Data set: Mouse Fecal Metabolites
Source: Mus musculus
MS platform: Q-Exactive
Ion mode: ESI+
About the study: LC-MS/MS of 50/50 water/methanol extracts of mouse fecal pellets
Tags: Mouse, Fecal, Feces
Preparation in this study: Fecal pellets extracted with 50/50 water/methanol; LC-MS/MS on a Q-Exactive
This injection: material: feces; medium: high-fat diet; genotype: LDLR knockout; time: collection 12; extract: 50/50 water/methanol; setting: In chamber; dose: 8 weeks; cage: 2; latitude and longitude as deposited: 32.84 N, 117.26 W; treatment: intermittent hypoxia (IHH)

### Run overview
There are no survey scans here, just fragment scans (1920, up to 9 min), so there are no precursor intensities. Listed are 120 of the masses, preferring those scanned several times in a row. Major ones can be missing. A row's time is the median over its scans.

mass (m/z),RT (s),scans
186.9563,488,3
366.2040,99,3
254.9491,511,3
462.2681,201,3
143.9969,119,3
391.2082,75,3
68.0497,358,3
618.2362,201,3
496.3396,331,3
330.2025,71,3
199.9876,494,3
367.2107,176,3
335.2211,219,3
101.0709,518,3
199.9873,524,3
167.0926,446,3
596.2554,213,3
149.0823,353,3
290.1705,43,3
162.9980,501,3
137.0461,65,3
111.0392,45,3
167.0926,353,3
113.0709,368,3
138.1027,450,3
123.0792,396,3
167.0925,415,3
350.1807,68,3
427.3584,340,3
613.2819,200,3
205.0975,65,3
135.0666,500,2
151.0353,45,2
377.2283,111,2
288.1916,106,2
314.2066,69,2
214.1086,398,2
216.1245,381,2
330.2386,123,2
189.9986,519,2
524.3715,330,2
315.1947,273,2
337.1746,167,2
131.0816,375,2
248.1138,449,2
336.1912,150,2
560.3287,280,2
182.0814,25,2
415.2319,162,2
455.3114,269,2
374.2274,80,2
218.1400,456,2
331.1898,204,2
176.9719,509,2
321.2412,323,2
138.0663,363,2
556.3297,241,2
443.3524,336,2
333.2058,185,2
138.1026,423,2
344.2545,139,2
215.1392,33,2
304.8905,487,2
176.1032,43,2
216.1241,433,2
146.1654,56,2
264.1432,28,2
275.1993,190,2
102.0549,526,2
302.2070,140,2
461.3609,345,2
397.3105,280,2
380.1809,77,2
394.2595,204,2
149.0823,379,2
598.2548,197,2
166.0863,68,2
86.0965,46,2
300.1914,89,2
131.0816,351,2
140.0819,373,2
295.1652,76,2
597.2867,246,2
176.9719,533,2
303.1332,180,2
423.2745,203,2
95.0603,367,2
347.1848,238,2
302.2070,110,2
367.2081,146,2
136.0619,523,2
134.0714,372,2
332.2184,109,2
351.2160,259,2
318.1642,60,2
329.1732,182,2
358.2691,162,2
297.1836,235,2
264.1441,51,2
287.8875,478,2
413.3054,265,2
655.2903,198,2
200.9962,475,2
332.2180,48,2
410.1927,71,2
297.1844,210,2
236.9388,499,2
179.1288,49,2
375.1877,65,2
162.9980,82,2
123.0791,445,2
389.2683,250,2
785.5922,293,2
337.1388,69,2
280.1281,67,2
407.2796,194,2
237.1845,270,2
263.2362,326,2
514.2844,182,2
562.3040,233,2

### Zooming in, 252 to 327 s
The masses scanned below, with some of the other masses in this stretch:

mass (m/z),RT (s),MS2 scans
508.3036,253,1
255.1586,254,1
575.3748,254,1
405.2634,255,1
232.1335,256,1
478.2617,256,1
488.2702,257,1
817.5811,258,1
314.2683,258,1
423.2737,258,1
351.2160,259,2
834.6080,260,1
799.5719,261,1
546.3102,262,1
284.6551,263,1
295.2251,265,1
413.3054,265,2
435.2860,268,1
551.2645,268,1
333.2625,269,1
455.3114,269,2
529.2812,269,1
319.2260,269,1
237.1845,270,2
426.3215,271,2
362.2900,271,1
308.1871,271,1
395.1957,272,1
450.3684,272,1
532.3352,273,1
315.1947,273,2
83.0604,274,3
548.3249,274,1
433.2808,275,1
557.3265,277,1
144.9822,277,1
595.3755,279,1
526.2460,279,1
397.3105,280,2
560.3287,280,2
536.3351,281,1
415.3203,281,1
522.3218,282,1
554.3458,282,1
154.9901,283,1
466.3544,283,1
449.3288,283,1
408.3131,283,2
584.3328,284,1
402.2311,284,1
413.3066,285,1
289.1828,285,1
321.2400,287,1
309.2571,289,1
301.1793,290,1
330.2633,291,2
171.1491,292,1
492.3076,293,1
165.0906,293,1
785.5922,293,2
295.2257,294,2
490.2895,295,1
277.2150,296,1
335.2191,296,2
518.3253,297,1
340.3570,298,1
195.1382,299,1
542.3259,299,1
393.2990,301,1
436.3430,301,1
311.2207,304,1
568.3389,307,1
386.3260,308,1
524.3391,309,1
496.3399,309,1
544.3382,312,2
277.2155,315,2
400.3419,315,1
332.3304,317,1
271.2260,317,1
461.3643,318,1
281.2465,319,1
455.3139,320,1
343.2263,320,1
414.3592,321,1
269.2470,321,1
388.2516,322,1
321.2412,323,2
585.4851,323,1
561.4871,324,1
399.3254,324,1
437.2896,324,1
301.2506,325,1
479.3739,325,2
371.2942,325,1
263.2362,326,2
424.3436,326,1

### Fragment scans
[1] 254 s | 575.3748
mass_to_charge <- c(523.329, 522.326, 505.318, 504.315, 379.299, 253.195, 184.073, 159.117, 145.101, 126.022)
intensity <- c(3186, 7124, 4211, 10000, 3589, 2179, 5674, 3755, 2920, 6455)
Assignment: Ion C29H55N2O7S+; neutral C29H51NO7S, RDBE 5; structure open.
Assigned peaks: 126.022 C2H8NO3S+ | 145.101 C11H13+ | 159.117 C12H15+ | 253.195 C19H25+ | 504.315 C29H46NO4S+ | 522.326 C29H48NO5S+ (loss of 2 H2O + NH3)

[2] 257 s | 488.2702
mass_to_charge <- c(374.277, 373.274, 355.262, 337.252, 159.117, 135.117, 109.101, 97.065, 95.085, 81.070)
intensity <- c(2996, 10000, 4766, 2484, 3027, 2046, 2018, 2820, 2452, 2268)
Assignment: Fragments with one fitting formula: 159.117 C12H15+, 135.117 C10H15+, 109.101 C8H13+, 95.085 C7H11+, 81.070 C6H9+. Formula: undetermined. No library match.

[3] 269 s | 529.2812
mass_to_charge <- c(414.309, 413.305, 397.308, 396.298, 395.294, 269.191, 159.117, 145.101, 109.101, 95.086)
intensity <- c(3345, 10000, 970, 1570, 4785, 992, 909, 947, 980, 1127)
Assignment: Ion formula C27H45O8S+; adduct and structure open. Confidence 0.96.
Assigned peaks: 95.086 C7H11+ | 109.101 C8H13+ | 145.101 C11H13+ | 159.117 C12H15+ | 269.191 C19H25O+ | 395.294 C24H43O2S+ | 413.305 C24H45O3S+

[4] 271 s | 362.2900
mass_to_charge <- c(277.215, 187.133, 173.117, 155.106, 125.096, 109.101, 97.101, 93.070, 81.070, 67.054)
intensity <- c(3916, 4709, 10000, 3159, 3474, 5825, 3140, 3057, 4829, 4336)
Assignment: Likely the lipid FA 19:1;O3 (C19H36O5, [M+NH4]+). Confidence 0.78.
Assigned peaks: 67.054 C5H7+ | 81.070 C6H9+ | 93.070 C7H9+ | 97.101 C7H13+ | 109.101 C8H13+ | 125.096 C8H13O+ | 155.106 C9H15O2+ | 173.117 C9H17O3+ | 187.133 C10H19O3+ | 277.215 C18H29O2+

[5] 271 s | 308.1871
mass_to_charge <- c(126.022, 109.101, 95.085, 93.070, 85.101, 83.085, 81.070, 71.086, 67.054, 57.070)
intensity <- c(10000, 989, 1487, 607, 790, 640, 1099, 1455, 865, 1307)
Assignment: C14H30NO4S+; most likely C14H29NO4S as [M+H]+. No structure assigned. Confidence 0.96.
Assigned peaks: 57.070 C4H9+ | 67.054 C5H7+ | 71.086 C5H11+ | 81.070 C6H9+ | 83.085 C6H11+ | 85.101 C6H13+ | 93.070 C7H9+ | 95.085 C7H11+ | 109.101 C8H13+ | 126.022 C2H8NO3S+
Structure candidates for C14H29NO4S [M+H]+, most likely first: Tau-C12:0, CCCCCCCCCCCC(=O)NCCS(=O)(=O)O, p=0.20 | something else, p=0.80

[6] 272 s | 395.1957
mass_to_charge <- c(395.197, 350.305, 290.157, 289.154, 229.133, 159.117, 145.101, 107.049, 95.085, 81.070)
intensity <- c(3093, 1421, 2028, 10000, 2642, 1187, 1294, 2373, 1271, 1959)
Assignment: C23H27N2O4+; most likely C23H26N2O4 as [M+H]+. No structure assigned. A better scan would help confirm this. Confidence 0.92.
Assigned peaks: 81.070 C6H9+ | 95.085 C7H11+ | 107.049 C7H7O+ | 145.101 C11H13+ | 159.117 C12H15+ | 229.133 C14H17N2O+ | 289.154 C16H21N2O3+ | 395.197 precursor

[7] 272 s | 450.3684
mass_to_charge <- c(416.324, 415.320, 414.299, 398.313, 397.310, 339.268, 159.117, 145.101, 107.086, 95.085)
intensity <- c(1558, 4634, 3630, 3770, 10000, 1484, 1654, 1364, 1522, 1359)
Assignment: Fragments with one fitting formula: 159.117 C12H15+, 145.101 C11H13+, 107.086 C8H11+. Ranked ion formulas (unconfirmed): C26H48N3O3+ 0.18. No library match.

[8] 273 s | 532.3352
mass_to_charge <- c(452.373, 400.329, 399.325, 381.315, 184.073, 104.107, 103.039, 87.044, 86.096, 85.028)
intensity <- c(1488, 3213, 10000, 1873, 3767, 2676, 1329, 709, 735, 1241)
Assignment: Fragments with one fitting formula: 104.107 C5H14NO+, 103.039 C4H7O3+, 87.044 C4H7O2+, 86.096 C5H12N+, 85.028 C4H5O2+. Possible markers: 104.107 (choline). Formula: undetermined. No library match.

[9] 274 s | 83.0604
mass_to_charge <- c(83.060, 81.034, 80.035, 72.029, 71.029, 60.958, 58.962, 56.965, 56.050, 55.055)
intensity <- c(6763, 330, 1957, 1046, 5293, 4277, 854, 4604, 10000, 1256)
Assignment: Ion formula C4H7N2+; adduct and structure open. A better scan would help confirm this.

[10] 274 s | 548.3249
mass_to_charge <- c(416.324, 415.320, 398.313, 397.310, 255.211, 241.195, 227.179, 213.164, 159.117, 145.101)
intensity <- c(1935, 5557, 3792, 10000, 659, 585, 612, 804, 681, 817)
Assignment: C27H50NO8S+; most likely C27H46O8S as [M+NH4]+. No structure assigned. Confidence 0.90.
Assigned peaks: 145.101 C11H13+ | 159.117 C12H15+ | 213.164 C16H21+ | 227.179 C17H23+ | 241.195 C18H25+ | 255.211 C19H27+ | 397.310 C24H45O2S+ | 415.320 C24H47O3S+
Structure candidates for C27H46O8S [M+NH4]+, most likely first: CC(CCCC(C)C1CCC2C3C(O)CC4CC(OS(=O)(=O)O)CCC4(C)C3CC(O)C12C)C(=O)O (in silico), p=0.10 | something else, p=0.90

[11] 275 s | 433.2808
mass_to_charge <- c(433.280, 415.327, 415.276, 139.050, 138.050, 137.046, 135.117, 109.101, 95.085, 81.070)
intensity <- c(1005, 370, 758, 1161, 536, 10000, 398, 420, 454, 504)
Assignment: Tentative composition C23H37N4O4+. Confidence 0.54.
Assigned peaks: 81.070 C6H9+ | 95.085 C7H11+ | 109.101 C8H13+ | 137.046 C5H5N4O+ | 433.280 precursor

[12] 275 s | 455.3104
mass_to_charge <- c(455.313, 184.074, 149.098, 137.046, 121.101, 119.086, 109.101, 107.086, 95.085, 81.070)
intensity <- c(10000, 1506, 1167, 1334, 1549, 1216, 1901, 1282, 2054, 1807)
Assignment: Fragments with one fitting formula: 121.101 C9H13+, 119.086 C9H11+, 109.101 C8H13+, 107.086 C8H11+, 81.070 C6H9+. Formula: undetermined. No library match.

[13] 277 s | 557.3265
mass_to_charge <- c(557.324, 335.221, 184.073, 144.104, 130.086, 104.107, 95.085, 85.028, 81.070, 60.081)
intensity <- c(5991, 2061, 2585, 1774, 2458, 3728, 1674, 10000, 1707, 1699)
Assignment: Tentative composition C28H49N2O7S+. This ion alone may not settle the call. Confidence 0.57.
Assigned peaks: 60.081 C3H10N+ | 81.070 C6H9+ | 85.028 C4H5O2+ | 95.085 C7H11+ | 104.107 C5H14NO+ | 130.086 C6H12NO2+ | 557.324 precursor

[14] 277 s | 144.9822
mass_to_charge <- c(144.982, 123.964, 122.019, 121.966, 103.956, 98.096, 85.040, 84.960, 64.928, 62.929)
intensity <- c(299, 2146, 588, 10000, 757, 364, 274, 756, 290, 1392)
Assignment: Likely inorganic or metal-containing ion. Confidence 0.80.

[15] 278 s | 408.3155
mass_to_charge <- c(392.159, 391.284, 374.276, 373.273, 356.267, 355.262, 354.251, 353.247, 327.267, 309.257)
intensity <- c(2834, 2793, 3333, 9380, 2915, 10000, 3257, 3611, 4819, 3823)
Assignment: Tentatively 12-Ketolithocholic acid, CC(CCC(=O)O)C1CCC2C3CCC4CC(O)CCC4(C)C3CC(=O)C12C (C24H38O4, [M+NH4]+). Confidence 0.55.
Assigned peaks: 309.257 C23H33+ | 327.267 C23H35O+ | 355.262 C24H35O2+ (loss of 2 H2O + NH3) | 373.273 C24H37O3+ (loss of H2O + NH3) | 391.284 C24H39O4+ (loss of NH3)
Structure candidates for C24H38O4 [M+NH4]+, most likely first: 12-Ketolithocholic acid, CC(CCC(=O)O)C1CCC2C3CCC4CC(O)CCC4(C)C3CC(=O)C12C, p=0.55 | 7beta-Hydroxy-12-oxo-5beta-cholan-24-oic Acid, CC(CCC(=O)O)C1CCC2C3C(O)CC4CCCCC4(C)C3CC(=O)C12C, p=0.07 | 3a,7k-chenodeoxy-cholic-acid, CC(CCC(=O)O)C1CCC2C3C(=O)CC4CC(O)CCC4(C)C3CCC12C, p=0.06 | something else, p=0.32

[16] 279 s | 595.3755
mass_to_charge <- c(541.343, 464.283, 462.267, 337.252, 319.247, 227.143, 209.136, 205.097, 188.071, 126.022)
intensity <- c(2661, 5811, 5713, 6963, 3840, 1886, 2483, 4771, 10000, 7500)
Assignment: Tentatively Trp-CA, CC(CCC(=O)NC(Cc1c[nH]c2ccccc12)C(=O)O)C1CCC2C3C(O)CC4CC(O)CCC4(C)C3CC(O)C12C or a related isomer (C35H50N2O6, [M+H]+). Confidence 0.68. Likely class: Steroids and steroid derivatives. A better scan would help confirm this.
Assigned peaks: 188.071 C11H10NO2+ | 205.097 C11H13N2O2+ | 227.143 C16H19O+ | 319.247 C17H35O5+ | 337.252 C24H33O+ | 541.343 C35H45N2O3+ (loss of 3 H2O)
Structure candidates for C35H50N2O6 [M+H]+, most likely first: Trp-CA, CC(CCC(=O)NC(Cc1c[nH]c2ccccc12)C(=O)O)C1CCC2C3C(O)CC4CC(O)CCC4(C)C3CC(O)C12C, p=0.17 | something else, p=0.83

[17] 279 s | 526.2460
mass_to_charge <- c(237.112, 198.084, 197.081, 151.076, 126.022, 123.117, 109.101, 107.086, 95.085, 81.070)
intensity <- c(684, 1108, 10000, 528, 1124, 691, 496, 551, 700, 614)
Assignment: Fragments with one fitting formula: 123.117 C9H15+, 107.086 C8H11+, 95.085 C7H11+, 81.070 C6H9+. Formula: undetermined. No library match.

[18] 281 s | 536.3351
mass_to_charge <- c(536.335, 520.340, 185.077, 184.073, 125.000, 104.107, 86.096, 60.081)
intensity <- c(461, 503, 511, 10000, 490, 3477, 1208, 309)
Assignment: A weak lead: LPC 18:2;O, C26H50NO8P, [M+H]+. Confidence 0.95.
Assigned peaks: 86.096 C5H12N+ | 104.107 C5H14NO+ | 125.000 C2H6O4P+ | 184.073 C5H15NO4P+ | 536.335 precursor

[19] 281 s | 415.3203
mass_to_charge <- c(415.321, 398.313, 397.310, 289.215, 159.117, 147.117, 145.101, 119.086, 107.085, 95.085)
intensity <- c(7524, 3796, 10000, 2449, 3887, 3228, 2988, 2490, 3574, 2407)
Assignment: Likely trihydroxycholestanoic acid, CC(CCCC(C)C1CCC2C3C(O)CC4CC(O)CCC4(C)C3CC(O)C12C)C(=O)O or a close isomer (C27H46O5, [M+H-2H2O]+). Confidence 0.83.
Assigned peaks: 95.085 C7H11+ | 107.085 C8H11+ | 119.086 C9H11+ | 145.101 C11H13+ | 147.117 C11H15+ | 159.117 C12H15+ | 289.215 C19H29O2+ | 397.310 C27H41O2+ (loss of H2O) | 415.321 precursor
Structure candidates for C27H46O5 [M+H-2H2O]+, most likely first: trihydroxycholestanoic acid, CC(CCCC(C)C1CCC2C3C(O)CC4CC(O)CCC4(C)C3CC(O)C12C)C(=O)O, p=0.10 | CC(CCCC(C)C1CC(O)C2C3C(O)CC4CC(O)CCC4(C)C3CCC12C)C(=O)O, p=0.06 | CCC1C(O)C2C(CC(O)C3(C)C(C(C)CC(C)C(=O)O)CCC23)C2(C)CCC(O)CC12, p=0.04 | something else, p=0.80

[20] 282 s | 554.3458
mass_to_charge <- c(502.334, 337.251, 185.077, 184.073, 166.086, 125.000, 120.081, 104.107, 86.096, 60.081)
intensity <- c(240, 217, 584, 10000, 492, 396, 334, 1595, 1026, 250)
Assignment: A weak lead: PC 18:0;O, C26H52NO9P, [M+H]+. Confidence 0.90.
Assigned peaks: 86.096 C5H12N+ | 104.107 C5H14NO+ | 166.086 C9H12NO2+ | 184.073 C5H15NO4P+

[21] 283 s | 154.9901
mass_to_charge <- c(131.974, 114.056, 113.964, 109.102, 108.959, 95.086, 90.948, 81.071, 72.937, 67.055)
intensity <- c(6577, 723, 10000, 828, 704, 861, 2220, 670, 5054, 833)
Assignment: Likely inorganic or metal-containing ion. Confidence 0.80.

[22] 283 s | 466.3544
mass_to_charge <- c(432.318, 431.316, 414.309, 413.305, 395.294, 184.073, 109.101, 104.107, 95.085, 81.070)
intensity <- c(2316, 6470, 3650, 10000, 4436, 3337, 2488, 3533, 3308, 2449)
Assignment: Precursor loses H2O + NH3 to 431.316. Fragments with one fitting formula: 109.101 C8H13+, 104.107 C5H14NO+, 95.085 C7H11+, 81.070 C6H9+. Possible markers: 104.107 (choline). Formula: undetermined. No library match.

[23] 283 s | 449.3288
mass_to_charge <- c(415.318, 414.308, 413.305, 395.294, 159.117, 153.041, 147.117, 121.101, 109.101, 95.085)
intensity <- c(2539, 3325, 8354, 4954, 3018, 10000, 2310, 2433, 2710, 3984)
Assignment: Ion formula C27H45O5+; adduct and structure open. Confidence 1.00.
Assigned peaks: 95.085 C7H11+ | 109.101 C8H13+ | 121.101 C9H13+ | 147.117 C11H15+ | 159.117 C12H15+ | 395.294 C27H39O2+ (loss of 3 H2O) | 413.305 C27H41O3+ (loss of 2 H2O)

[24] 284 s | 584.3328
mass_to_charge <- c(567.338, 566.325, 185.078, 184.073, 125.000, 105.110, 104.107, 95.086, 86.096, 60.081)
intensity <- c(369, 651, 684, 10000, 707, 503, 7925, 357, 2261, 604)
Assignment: A weak lead: LPC 22:6;O, C30H50NO8P, [M+H]+. Confidence 0.58.
Assigned peaks: 60.081 C3H10N+ | 86.096 C5H12N+ | 104.107 C5H14NO+ | 125.000 C2H6O4P+ | 184.073 C5H15NO4P+ | 566.325 C30H49NO7P+ (loss of H2O)

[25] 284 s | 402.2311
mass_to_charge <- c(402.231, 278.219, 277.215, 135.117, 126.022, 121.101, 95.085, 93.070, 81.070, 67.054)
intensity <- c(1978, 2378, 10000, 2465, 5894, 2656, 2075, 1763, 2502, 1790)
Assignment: A weak lead: FA 18:3;O amide of taurine, C20H35NO5S, [M+H]+. Confidence 0.62.
Assigned peaks: 67.054 C5H7+ | 81.070 C6H9+ | 93.070 C7H9+ | 95.085 C7H11+ | 121.101 C9H13+ | 126.022 C2H8NO3S+ | 135.117 C10H15+ | 277.215 C18H29O2+ | 402.231 precursor

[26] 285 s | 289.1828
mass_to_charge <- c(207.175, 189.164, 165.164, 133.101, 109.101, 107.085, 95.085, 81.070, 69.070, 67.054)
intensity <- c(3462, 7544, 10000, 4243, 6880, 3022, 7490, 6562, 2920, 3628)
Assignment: Ranked ion formulas (unconfirmed): C15H29O3S+ 0.51. If C15H29O3S+: assigned ions: 207.175 C14H23O+, 189.164 C14H21+, 165.164 C12H21+, 133.101 C10H13+, 109.101 C8H13+, 107.085 C8H11+, 95.085 C7H11+, 81.070 C6H9+, 69.070 C5H9+, 67.054 C5H7+. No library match.

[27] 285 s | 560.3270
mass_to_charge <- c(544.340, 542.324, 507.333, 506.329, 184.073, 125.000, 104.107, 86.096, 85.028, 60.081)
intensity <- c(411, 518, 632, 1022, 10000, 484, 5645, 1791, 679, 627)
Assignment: Tentative composition C26H52NNaO8P+. This ion alone may not settle the call. Confidence 0.66.
Assigned peaks: 60.081 C3H10N+ | 85.028 C4H5O2+ | 86.096 C5H12N+ | 104.107 C5H14NO+ | 542.324 C26H50NNaO7P+ (loss of H2O)

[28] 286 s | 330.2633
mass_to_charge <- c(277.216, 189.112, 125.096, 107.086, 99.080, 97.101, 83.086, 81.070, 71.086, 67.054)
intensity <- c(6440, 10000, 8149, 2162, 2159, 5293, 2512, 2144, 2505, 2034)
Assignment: C18H36NO4+; most likely C18H32O4 as [M+NH4]+. No structure assigned. A better scan would help confirm this. Confidence 0.87.
Assigned peaks: 67.054 C5H7+ | 71.086 C5H11+ | 81.070 C6H9+ | 83.086 C6H11+ | 97.101 C7H13+ | 99.080 C6H11O+ | 107.086 C8H11+ | 125.096 C8H13O+ | 189.112 C9H17O4+ | 277.216 C18H29O2+ (loss of 2 H2O + NH3)

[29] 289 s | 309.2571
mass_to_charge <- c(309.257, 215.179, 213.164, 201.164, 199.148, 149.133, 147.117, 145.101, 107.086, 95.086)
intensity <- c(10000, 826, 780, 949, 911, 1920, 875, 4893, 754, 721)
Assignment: Tentative composition C23H33+. Confidence 0.58.
Assigned peaks: 95.086 C7H11+ | 107.086 C8H11+ | 145.101 C11H13+ | 147.117 C11H15+ | 149.133 C11H17+ | 199.148 C15H19+ | 201.164 C15H21+ | 213.164 C16H21+ (loss of C7H12) | 215.179 C16H23+ (loss of C7H10) | 309.257 precursor

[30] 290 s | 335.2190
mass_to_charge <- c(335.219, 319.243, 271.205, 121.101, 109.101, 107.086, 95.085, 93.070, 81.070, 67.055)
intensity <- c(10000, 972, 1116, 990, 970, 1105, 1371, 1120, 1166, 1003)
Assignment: C20H31O4+; most likely C20H30O4 as [M+H]+. No structure assigned. Confidence 0.81.
Assigned peaks: 67.055 C5H7+ | 81.070 C6H9+ | 93.070 C7H9+ | 95.085 C7H11+ | 107.086 C8H11+ | 109.101 C8H13+ | 121.101 C9H13+ | 271.205 C19H27O+ (loss of CH2O2 + H2O) | 335.219 precursor

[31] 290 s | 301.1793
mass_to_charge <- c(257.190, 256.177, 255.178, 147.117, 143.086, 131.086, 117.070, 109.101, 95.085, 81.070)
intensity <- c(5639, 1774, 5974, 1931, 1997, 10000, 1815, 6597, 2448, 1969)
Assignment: Precursor loses CO2 to 257.190. Fragments with one fitting formula: 147.117 C11H15+, 143.086 C11H11+, 131.086 C10H11+, 117.070 C9H9+, 109.101 C8H13+, 95.085 C7H11+, 81.070 C6H9+. Formula: undetermined. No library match.

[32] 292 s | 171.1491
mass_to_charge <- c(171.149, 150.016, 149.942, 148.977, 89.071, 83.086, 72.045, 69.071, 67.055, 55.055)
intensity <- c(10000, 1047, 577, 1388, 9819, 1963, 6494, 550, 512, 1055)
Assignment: Tentatively 3-Cyclohexyl-1,1-dimethylurea, CN(C)C(=O)NC1CCCCC1 (C9H18N2O, [M+H]+). Confidence 0.61.
Assigned peaks: 55.055 C4H7+ | 67.055 C5H7+ | 69.071 C5H9+ | 72.045 C3H6NO+ (loss of C6H13N) | 83.086 C6H11+ (loss of C3H8N2O) | 89.071 C3H9N2O+ (loss of C6H10) | 171.149 precursor
Structure candidates for C9H18N2O [M+H]+, most likely first: 3-Cyclohexyl-1,1-dimethylurea, CN(C)C(=O)NC1CCCCC1, p=0.61 | something else, p=0.39

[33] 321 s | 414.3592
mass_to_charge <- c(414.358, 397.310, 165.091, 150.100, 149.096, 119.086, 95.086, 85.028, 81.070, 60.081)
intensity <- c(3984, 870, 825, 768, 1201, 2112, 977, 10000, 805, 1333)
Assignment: Lipid: CAR 17:0 (C24H47NO4, [M+H]+).
Assigned peaks: 60.081 C3H10N+ | 81.070 C6H9+ | 85.028 C4H5O2+ | 95.086 C7H11+ | 119.086 C9H11+ | 149.096 C10H13O+ | 165.091 C10H13O2+ | 414.358 precursor

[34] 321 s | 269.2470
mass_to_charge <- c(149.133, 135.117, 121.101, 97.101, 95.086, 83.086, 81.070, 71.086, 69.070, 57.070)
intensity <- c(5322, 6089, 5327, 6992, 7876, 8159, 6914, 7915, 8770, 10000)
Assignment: Ion formula C17H33O2+; adduct and structure open. Confidence 1.00.
Assigned peaks: 57.070 C4H9+ | 69.070 C5H9+ | 71.086 C5H11+ | 81.070 C6H9+ | 83.086 C6H11+ | 95.086 C7H11+ | 97.101 C7H13+ | 121.101 C9H13+ | 135.117 C10H15+
Structure candidates for C17H34O3 [M+H-H2O]+, most likely first: methyl 7-hydroxyhexadecanoate, CCCCCCCCCC(O)CCCCCC(=O)OC, p=0.07 | methyl 10-hydroxyhexadecanoate, CCCCCCC(O)CCCCCCCCC(=O)OC, p=0.07 | methyl 8-hydroxyhexadecanoate, CCCCCCCCC(O)CCCCCCC(=O)OC, p=0.06 | methyl 6-hydroxyhexadecanoate, CCCCCCCCCCC(O)CCCCC(=O)OC, p=0.05 | methyl 9-hydroxyhexadecanoate, CCCCCCCC(O)CCCCCCCC(=O)OC, p=0.03 | something else, p=0.72

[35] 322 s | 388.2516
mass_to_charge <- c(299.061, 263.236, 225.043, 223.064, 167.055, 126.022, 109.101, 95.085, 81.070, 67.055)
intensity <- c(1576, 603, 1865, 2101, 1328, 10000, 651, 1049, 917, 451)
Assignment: Tentative: FA 18:2 amide of taurine (C20H37NO4S, [M+H]+).
Assigned peaks: 81.070 C6H9+ | 95.085 C7H11+ | 109.101 C8H13+ | 126.022 C2H8NO3S+ | 263.236 C18H31O+

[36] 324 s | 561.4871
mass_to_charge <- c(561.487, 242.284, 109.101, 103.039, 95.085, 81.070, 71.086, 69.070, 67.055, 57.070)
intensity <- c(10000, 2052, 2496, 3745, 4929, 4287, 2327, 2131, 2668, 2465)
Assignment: Ion formula C36H65O4+; adduct and structure open. Confidence 1.00.
Assigned peaks: 57.070 C4H9+ | 67.055 C5H7+ | 69.070 C5H9+ | 71.086 C5H11+ | 81.070 C6H9+ | 95.085 C7H11+ | 103.039 C4H7O3+ | 109.101 C8H13+ | 561.487 precursor
Structure candidates for C36H66O5 [M+H-H2O]+, most likely first: CCCCCCC(O)CC=CCCCCCCCC(=O)OC(=O)CCCCCCCC=CCC(O)CCCCCC, p=0.04 | CCCCCC=CCC(CCCCCCCCC(=O)O)OC(CC=CCCCCC)CCCCCCCCC(=O)O, p=0.04 | CCCCCCC(CC=CCCCCCCCC(=O)O)OC(CC=CCCCCCCCC(=O)O)CCCCCC, p=0.04 | CCCCCCC(O)CC=CCCCCCCCC(=O)OC(CC=CCCCCCCCC(=O)O)CCCCCC, p=0.03 | something else, p=0.85

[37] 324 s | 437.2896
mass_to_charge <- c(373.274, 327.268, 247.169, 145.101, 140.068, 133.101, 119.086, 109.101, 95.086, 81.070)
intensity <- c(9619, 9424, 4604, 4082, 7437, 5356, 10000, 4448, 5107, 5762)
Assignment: Precursor loses CH2O2 + H2O to 373.274. Fragments with one fitting formula: 145.101 C11H13+, 133.101 C10H13+, 119.086 C9H11+, 109.101 C8H13+, 95.086 C7H11+, 81.070 C6H9+. Formula: undetermined. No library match.

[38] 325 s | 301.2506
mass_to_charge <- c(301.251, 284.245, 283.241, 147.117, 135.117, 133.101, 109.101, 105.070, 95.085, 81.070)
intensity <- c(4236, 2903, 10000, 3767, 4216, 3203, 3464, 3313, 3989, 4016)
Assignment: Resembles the [M+H-H2O]+ spectrum of Androsterone (CC12CCC3C(CCC4CC(O)CCC43C)C1CCC2=O, m/z 273.2213); the precursor differs by +C2H4. Ion formula C21H33O+. The scaffold is a hypothesis.
Assigned peaks: 81.070 C6H9+ | 95.085 C7H11+ | 105.070 C8H9+ | 109.101 C8H13+ | 133.101 C10H13+ | 135.117 C10H15+ | 147.117 C11H15+ | 283.241 C21H31+ (loss of H2O) | 301.251 precursor

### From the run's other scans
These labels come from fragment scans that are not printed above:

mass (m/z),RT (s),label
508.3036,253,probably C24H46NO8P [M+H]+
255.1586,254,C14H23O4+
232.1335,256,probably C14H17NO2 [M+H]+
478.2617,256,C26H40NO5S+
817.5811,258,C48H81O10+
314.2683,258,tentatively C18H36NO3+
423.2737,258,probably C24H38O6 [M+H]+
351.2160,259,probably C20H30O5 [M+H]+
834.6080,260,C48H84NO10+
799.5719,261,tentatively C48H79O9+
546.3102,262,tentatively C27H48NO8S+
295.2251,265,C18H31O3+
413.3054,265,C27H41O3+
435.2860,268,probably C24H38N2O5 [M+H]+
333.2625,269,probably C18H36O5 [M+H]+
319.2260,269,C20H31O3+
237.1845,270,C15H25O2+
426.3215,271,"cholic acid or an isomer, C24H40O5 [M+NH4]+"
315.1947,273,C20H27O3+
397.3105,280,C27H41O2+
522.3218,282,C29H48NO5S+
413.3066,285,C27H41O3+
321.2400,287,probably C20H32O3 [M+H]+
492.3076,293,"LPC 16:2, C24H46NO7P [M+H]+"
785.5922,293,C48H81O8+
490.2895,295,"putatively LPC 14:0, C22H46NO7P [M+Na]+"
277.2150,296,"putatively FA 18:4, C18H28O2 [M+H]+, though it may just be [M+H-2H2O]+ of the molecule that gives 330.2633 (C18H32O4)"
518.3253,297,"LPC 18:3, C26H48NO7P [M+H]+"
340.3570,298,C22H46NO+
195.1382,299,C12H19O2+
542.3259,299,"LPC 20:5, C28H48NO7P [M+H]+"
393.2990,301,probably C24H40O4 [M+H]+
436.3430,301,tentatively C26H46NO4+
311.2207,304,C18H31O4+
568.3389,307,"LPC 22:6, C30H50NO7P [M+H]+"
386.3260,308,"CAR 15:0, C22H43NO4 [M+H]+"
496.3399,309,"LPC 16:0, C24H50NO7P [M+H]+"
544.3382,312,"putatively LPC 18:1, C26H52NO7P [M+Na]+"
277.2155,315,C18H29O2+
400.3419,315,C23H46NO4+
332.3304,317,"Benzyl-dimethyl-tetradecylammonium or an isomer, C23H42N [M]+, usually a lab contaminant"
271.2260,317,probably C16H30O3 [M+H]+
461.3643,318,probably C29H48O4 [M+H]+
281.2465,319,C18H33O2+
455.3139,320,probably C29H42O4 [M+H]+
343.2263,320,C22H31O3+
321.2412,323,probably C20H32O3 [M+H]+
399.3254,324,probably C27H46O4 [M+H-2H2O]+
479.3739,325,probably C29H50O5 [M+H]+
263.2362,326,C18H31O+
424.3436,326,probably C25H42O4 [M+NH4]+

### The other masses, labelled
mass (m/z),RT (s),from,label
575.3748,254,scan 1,C29H55N2O7S+
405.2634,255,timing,probably [M+H-H2O]+ of the molecule that gives 423.2737 (C24H38O6)
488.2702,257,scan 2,unknown
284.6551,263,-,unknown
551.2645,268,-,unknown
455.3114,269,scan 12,unknown
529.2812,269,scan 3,C27H45O8S+
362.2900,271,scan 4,"likely FA 19:1;O3, C19H36O5 [M+NH4]+"
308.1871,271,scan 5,probably C14H29NO4S [M+H]+
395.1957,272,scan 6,probably C23H26N2O4 [M+H]+
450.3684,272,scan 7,unknown
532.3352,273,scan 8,unknown
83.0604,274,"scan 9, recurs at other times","probably C4H7N2+ (perhaps background, or a peak's tail)"
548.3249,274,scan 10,probably C27H46O8S [M+NH4]+
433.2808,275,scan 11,tentatively C23H37N4O4+
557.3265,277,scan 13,tentatively C28H49N2O7S+
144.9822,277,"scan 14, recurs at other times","probably an inorganic or metal-containing ion (perhaps background, or a peak's tail)"
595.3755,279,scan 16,"tentatively Trp-CA or an isomer, C35H50N2O6 [M+H]+"
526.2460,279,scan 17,unknown
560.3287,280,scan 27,tentatively C26H52NNaO8P+
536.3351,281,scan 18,"tentatively LPC 18:2;O, C26H50NO8P [M+H]+"
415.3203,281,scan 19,"likely trihydroxycholestanoic acid or an isomer, C27H46O5 [M+H-2H2O]+"
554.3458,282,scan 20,"tentatively PC 18:0;O, C26H52NO9P [M+H]+"
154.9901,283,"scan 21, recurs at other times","probably an inorganic or metal-containing ion (perhaps background, or a peak's tail)"
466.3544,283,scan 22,unknown
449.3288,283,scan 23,C27H45O5+
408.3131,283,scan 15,"tentatively 12-Ketolithocholic acid, C24H38O4 [M+NH4]+"
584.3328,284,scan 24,"tentatively LPC 22:6;O, C30H50NO8P [M+H]+"
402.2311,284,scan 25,"tentatively FA 18:3;O amide of taurine, C20H35NO5S [M+H]+"
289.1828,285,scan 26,unknown
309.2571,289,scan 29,tentatively C23H33+
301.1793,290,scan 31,unknown
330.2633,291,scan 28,probably C18H32O4 [M+NH4]+
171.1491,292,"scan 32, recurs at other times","tentatively 3-Cyclohexyl-1,1-dimethylurea, C9H18N2O [M+H]+ (perhaps background, or a peak's tail)"
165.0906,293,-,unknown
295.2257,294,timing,probably [M+H-H2O]+ of the molecule that gives 330.2633 (C18H32O4)
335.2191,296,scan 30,probably C20H30O4 [M+H]+
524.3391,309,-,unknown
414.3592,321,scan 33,"CAR 17:0, C24H47NO4 [M+H]+"
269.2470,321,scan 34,C17H33O2+
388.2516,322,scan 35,"tentatively FA 18:2 amide of taurine or an isomer, C20H37NO4S [M+H]+"
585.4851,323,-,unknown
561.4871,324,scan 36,C36H65O4+
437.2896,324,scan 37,unknown
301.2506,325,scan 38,C21H33O+
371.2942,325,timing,probably [M+H-2H2O]+ of the molecule that gives 424.3436 (C25H42O4)

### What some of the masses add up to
- At 258 s, 2 masses probably come from one molecule, C24H38O6: 423.2737 [M+H]+ and 405.2634 [M+H-H2O]+.
- At 291 s, 2 masses probably come from one molecule, C18H32O4: 330.2633 [M+NH4]+ and 295.2257 [M+H-H2O]+.
- At 326 s, 2 masses probably come from one molecule, C25H42O4: 424.3436 [M+NH4]+ and 371.2942 [M+H-2H2O]+.